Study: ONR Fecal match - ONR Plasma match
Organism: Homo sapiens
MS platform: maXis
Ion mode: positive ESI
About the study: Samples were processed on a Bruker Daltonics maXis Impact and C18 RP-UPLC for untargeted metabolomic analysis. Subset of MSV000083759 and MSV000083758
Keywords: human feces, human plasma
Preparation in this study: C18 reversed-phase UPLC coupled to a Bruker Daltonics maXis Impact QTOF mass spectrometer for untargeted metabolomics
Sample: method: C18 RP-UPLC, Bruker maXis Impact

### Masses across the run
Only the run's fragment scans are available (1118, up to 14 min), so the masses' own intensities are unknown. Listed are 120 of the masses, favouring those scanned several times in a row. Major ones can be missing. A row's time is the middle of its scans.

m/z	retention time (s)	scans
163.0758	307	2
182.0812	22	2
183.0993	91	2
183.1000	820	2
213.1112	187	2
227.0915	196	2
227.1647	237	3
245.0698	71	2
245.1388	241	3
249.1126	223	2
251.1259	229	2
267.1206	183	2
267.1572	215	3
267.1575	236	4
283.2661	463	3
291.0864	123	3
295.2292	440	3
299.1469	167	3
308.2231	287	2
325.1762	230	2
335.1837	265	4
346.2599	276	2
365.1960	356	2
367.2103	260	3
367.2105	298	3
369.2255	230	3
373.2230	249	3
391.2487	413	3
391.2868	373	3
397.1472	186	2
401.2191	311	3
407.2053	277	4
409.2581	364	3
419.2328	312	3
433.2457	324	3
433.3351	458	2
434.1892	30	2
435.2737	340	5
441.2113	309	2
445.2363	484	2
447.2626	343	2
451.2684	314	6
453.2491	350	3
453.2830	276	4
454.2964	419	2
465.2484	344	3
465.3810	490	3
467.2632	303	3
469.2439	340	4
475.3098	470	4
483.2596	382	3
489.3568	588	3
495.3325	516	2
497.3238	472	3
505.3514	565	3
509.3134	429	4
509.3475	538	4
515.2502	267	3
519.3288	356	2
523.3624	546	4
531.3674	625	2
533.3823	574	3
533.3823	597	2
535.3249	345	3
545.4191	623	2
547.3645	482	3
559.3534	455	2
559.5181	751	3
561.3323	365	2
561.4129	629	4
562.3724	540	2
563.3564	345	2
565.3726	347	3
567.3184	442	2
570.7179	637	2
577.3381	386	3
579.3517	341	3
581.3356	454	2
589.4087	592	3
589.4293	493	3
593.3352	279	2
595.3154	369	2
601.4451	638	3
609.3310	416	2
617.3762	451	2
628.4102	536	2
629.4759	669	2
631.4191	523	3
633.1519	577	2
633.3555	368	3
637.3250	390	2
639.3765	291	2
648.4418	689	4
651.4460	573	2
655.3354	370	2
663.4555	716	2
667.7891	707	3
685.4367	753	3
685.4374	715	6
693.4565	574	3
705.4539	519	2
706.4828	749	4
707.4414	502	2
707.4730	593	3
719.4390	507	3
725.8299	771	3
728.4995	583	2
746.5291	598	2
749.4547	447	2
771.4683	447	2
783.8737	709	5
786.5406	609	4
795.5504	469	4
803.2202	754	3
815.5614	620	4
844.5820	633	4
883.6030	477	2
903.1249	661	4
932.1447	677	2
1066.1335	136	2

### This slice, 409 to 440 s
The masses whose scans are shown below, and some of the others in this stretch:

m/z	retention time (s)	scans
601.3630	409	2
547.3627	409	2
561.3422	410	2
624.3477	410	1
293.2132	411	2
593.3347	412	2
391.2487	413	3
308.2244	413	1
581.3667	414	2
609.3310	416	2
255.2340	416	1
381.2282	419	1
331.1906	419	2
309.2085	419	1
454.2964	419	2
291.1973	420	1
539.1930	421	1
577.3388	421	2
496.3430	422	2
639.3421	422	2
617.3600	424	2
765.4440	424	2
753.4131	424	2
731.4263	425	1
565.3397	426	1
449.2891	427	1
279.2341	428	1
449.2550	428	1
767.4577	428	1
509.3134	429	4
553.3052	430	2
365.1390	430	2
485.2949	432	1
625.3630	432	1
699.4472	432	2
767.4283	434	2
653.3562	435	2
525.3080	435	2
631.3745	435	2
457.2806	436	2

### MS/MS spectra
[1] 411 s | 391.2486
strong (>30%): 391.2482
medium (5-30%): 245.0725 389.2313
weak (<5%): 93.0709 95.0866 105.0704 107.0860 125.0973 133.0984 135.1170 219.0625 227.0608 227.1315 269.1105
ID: Ion formula probably C21H36NaO5+. This scan alone may not settle the call.

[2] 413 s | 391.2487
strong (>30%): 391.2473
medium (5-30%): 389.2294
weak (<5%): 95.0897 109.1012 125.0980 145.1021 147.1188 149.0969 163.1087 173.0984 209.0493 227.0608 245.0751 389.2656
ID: Ion formula probably C21H36NaO5+. This scan alone may not settle the call.

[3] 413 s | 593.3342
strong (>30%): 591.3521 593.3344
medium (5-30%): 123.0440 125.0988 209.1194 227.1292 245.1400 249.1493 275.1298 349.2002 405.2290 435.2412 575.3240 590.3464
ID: Precursor loses H2O to 575.3240. No formula scored well. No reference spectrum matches.

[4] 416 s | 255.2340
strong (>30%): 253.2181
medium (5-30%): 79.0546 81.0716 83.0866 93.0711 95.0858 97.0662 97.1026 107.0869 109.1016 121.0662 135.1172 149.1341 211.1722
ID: Composition C16H31O2+; not identified further.

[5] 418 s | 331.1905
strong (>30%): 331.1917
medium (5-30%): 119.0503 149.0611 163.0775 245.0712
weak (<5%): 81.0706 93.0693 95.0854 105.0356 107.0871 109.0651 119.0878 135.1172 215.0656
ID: C18H28NaO4+; most likely C18H28O4 as [M+Na]+. No structure assigned. This ion alone may not settle the call.
Peak assignments:
m/z 81.0706 C6H9+
m/z 95.0854 C7H11+
m/z 107.0871 C8H11+
m/z 109.0651 C7H9O+
m/z 119.0503 C8H7O+
m/z 135.1172 C10H15+
m/z 149.0611 C9H9O2+
m/z 163.0775 C10H11O2+
m/z 331.1917 precursor

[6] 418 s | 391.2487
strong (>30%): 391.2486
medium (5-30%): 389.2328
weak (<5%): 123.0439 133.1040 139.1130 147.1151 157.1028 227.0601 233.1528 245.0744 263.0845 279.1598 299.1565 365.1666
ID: Ion formula probably C21H36NaO5+. This scan alone may not settle the call.
Peak assignments:
m/z 123.0439 C7H7O2+
m/z 139.1130 C9H15O+
m/z 157.1028 C12H13+
m/z 391.2486 precursor
Candidates for C21H36O5 [M+Na]+, with the chance of each:
24% Beta-Cortol, CC12CCC(O)CC1CCC1C2C(O)CC2(C)C1CCC2(O)C(O)CO
76% none of these

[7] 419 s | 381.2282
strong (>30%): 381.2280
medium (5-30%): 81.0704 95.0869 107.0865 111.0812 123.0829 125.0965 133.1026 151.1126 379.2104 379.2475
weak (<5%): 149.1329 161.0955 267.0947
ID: Low-mass fragments fit 133.1026 C10H13+, 107.0865 C8H11+, 95.0869 C7H11+, 81.0704 C6H9+. No formula scored well. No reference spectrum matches.

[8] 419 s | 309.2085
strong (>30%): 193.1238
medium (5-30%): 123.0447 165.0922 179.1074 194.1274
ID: Comes out with scan 5, and the two masses fit one molecule, C18H28O4, as [M+Na]+ there and [M+H]+ here. So this ion is probably C18H29O4+.
Peak assignments:
m/z 123.0447 C7H7O2+
m/z 165.0922 C10H13O2+
m/z 179.1074 C11H15O2+
m/z 193.1238 C12H17O2+

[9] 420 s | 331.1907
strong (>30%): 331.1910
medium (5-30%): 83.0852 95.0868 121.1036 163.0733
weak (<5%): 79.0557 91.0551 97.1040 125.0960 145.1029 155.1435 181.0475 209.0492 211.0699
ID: C18H28NaO4+; most likely C18H28O4 as [M+Na]+. No structure assigned. This scan alone may not settle the call.
Peak assignments:
m/z 79.0557 C6H7+
m/z 83.0852 C6H11+
m/z 91.0551 C7H7+
m/z 95.0868 C7H11+
m/z 145.1029 C11H13+
m/z 155.1435 C10H19O+
m/z 163.0733 C8H12NaO2+
m/z 181.0475 C7H10NaO4+
m/z 331.1910 precursor
Candidates for C18H28O4 [M+Na]+, with the chance of each:
15% 5-O-Methylembelin, CCCCCCCCCCCC1=C(O)C(=O)C=C(OC)C1=O
85% none of these

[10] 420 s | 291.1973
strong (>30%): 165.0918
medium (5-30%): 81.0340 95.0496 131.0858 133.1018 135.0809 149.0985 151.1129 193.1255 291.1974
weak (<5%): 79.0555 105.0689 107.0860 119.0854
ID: Ion formula probably C18H27O3+.
Peak assignments:
m/z 79.0555 C6H7+
m/z 81.0340 C5H5O+
m/z 95.0496 C6H7O+
m/z 105.0689 C8H9+
m/z 107.0860 C8H11+
m/z 119.0854 C9H11+
m/z 131.0858 C10H11+
m/z 133.1018 C10H13+
m/z 135.0809 C9H11O+
m/z 151.1129 C10H15O+
m/z 165.0918 C10H13O2+
m/z 291.1974 precursor

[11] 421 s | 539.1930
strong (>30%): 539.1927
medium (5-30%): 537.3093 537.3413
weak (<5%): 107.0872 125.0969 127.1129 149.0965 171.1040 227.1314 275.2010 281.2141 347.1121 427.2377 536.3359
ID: Low-mass fragments fit 107.0872 C8H11+. No formula scored well. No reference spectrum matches.

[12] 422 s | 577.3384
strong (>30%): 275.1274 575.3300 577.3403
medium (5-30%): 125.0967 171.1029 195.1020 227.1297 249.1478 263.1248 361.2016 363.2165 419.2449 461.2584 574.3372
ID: No formula scored well. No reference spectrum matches.

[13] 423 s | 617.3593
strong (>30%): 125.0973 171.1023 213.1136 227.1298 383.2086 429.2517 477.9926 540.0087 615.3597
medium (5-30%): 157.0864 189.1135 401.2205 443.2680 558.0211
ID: Ion formula probably C31H53O12+.
Peak assignments:
m/z 157.0864 C8H13O3+
m/z 171.1023 C9H15O3+
m/z 189.1135 C9H17O4+
m/z 213.1136 C11H17O4+
m/z 227.1298 C12H19O4+
m/z 383.2086 C20H31O7+
m/z 401.2205 C20H33O8+
m/z 429.2517 C22H37O8+
m/z 443.2680 C23H39O8+

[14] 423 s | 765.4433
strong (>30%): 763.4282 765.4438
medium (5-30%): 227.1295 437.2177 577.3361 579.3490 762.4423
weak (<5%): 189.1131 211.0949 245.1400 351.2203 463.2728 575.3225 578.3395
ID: No formula scored well. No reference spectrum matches.

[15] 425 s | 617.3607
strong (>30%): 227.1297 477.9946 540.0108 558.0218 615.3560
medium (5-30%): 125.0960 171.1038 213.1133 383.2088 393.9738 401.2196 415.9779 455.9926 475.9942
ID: Ion formula probably C31H53O12+. Some main peaks are unassigned, so the spectrum may be mixed.

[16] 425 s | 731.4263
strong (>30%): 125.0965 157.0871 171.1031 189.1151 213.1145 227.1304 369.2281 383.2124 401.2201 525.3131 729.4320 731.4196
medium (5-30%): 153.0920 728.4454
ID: No formula scored well. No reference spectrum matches.

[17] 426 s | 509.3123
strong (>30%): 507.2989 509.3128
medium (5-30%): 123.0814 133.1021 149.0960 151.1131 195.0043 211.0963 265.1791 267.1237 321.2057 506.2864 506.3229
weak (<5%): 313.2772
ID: Low-mass fragments fit 133.1021 C10H13+. Tentative formulas, best first: C28H45O8+, score 0.35. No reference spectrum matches.

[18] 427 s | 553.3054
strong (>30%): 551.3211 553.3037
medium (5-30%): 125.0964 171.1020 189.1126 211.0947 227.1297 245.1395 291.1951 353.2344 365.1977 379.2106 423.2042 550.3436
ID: No formula scored well. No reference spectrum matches.

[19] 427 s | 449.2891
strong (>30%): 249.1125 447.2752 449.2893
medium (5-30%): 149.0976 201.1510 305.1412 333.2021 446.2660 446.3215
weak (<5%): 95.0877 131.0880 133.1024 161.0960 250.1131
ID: Low-mass fragments fit 133.1024 C10H13+. No formula scored well. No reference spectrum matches.

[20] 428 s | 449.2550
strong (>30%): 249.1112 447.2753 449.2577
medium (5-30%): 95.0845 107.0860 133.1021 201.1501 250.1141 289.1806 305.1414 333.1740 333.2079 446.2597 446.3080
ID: Ion formula probably C25H37O7+. This scan alone may not settle the call.
Peak assignments:
m/z 95.0845 C7H11+
m/z 107.0860 C8H11+
m/z 133.1021 C10H13+
m/z 201.1501 C11H21O3+
m/z 249.1112 C14H17O4+
m/z 289.1806 C18H25O3+
m/z 305.1414 C17H21O5+
m/z 333.1740 C19H25O5+
m/z 333.2079 C20H29O4+
m/z 449.2577 precursor

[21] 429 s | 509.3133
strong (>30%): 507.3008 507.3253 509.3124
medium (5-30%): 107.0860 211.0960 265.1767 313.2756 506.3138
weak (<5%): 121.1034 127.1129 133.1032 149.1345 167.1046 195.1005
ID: Low-mass fragments fit 149.1345 C11H17+, 107.0860 C8H11+. No formula scored well. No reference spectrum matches.

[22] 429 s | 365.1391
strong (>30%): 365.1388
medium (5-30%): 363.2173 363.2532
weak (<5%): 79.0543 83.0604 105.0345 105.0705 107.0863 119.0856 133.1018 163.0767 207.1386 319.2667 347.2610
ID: Low-mass fragments fit 133.1018 C10H13+, 107.0863 C8H11+, 105.0705 C8H9+. No formula scored well. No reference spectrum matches.

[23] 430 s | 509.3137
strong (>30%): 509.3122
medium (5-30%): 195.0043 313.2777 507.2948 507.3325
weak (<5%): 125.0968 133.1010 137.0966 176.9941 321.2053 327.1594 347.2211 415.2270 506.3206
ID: No formula scored well. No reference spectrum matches.

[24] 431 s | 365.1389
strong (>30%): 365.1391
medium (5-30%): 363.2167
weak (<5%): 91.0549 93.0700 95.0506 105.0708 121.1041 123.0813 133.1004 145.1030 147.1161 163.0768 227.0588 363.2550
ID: Low-mass fragments fit 105.0708 C8H9+, 95.0506 C6H7O+, 91.0549 C7H7+. Often a marker: 91.0549 (benzyl or tropylium); isomers are possible. No formula scored well. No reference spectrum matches.

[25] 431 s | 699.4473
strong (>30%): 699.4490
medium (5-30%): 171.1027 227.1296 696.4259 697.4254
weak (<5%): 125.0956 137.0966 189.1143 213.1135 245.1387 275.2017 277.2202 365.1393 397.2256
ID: No formula scored well. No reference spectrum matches.

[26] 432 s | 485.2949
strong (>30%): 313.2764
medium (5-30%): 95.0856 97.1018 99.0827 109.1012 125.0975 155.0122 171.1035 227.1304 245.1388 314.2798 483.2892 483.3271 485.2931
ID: Tentatively the lipid LPG 16:0 (C22H45O9P, [M+H]+). This scan alone may not settle the call.
Peak assignments:
m/z 95.0856 C7H11+
m/z 97.1018 C7H13+
m/z 109.1012 C8H13+
m/z 171.1035 C9H15O3+
m/z 227.1304 C12H19O4+
m/z 245.1388 C12H21O5+
m/z 313.2764 C19H37O3+

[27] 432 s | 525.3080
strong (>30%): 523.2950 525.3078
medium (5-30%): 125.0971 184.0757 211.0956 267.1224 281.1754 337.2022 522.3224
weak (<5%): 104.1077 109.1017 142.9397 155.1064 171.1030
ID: Low-mass fragments fit 109.1017 C8H13+, 104.1077 C5H14NO+. No formula scored well. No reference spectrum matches.

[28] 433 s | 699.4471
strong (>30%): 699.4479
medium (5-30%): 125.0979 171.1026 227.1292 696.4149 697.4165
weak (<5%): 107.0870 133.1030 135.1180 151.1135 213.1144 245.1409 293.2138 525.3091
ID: Low-mass fragments fit 151.1135 C10H15O+, 135.1180 C10H15+, 107.0870 C8H11+. No formula scored well. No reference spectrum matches.

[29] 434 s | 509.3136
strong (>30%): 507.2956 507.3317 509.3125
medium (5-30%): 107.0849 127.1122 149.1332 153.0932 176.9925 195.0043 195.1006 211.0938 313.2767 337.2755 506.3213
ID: Low-mass fragments fit 149.1332 C11H17+. No formula scored well. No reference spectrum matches.

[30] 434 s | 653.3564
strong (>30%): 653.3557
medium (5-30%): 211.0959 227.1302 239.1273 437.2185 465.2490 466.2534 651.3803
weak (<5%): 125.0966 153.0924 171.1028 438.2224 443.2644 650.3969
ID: Ion formula probably C32H54NaO12+.
Peak assignments:
m/z 153.0924 C9H13O2+
m/z 171.1028 C9H15O3+
m/z 227.1302 C12H19O4+
m/z 653.3557 precursor

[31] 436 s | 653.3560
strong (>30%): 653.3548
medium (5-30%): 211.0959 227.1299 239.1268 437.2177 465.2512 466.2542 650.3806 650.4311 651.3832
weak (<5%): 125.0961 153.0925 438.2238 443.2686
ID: C32H54NaO12+; most likely C32H54O12 as [M+Na]+. No structure assigned. Class: Glycerolipids. This ion alone may not settle the call.
Peak assignments:
m/z 153.0925 C9H13O2+
m/z 227.1299 C12H19O4+
m/z 443.2686 C23H39O8+
m/z 653.3548 precursor

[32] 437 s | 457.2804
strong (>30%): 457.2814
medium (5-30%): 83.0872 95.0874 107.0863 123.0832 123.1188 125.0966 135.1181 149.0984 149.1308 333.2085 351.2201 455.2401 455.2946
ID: Low-mass fragments fit 135.1181 C10H15+, 123.1188 C9H15+, 107.0863 C8H11+, 95.0874 C7H11+, 83.0872 C6H11+. No formula scored well. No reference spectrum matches.

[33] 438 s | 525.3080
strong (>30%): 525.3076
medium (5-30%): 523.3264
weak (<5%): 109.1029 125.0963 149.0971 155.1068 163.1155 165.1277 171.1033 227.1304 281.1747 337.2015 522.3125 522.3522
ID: Low-mass fragments fit 109.1029 C8H13+. No formula scored well. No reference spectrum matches.

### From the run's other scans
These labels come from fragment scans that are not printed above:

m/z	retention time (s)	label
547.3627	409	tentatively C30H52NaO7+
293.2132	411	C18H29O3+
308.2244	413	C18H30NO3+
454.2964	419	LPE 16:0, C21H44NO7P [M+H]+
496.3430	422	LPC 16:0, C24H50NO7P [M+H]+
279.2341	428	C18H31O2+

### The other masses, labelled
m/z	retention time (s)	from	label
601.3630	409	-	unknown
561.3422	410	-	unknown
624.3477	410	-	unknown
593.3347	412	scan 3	unknown
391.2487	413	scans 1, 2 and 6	tentatively C21H36NaO5+
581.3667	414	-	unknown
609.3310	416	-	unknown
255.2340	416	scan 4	probably C16H31O2+
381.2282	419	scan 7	unknown
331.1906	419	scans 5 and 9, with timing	probably [M+Na]+ of the molecule that gives 309.2085 (C18H28O4)
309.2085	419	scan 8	probably C18H28O4 [M+H]+
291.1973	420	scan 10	tentatively C18H27O3+
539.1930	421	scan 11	unknown
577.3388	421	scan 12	unknown
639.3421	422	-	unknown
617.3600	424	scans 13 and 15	tentatively C31H53O12+
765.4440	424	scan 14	unknown
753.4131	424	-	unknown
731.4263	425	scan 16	unknown
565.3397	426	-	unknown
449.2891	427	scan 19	unknown
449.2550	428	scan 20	tentatively C25H37O7+
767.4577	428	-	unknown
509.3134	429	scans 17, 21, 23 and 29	unknown
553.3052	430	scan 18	unknown
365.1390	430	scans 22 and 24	unknown
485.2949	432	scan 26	tentatively LPG 16:0, C22H45O9P [M+H]+
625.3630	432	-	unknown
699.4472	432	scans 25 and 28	unknown
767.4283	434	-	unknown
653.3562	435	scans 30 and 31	probably C32H54O12 [M+Na]+
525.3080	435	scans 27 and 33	unknown
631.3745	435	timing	probably [M+H]+ of the molecule that gives 653.3562 (C32H54O12)
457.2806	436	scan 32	unknown

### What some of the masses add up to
- At 419 s, 2 masses probably come from one molecule, C18H28O4: 309.2085 [M+H]+ and 331.1906 [M+Na]+.
- At 435 s, 2 masses probably come from one molecule, C32H54O12: 653.3562 [M+Na]+ and 631.3745 [M+H]+.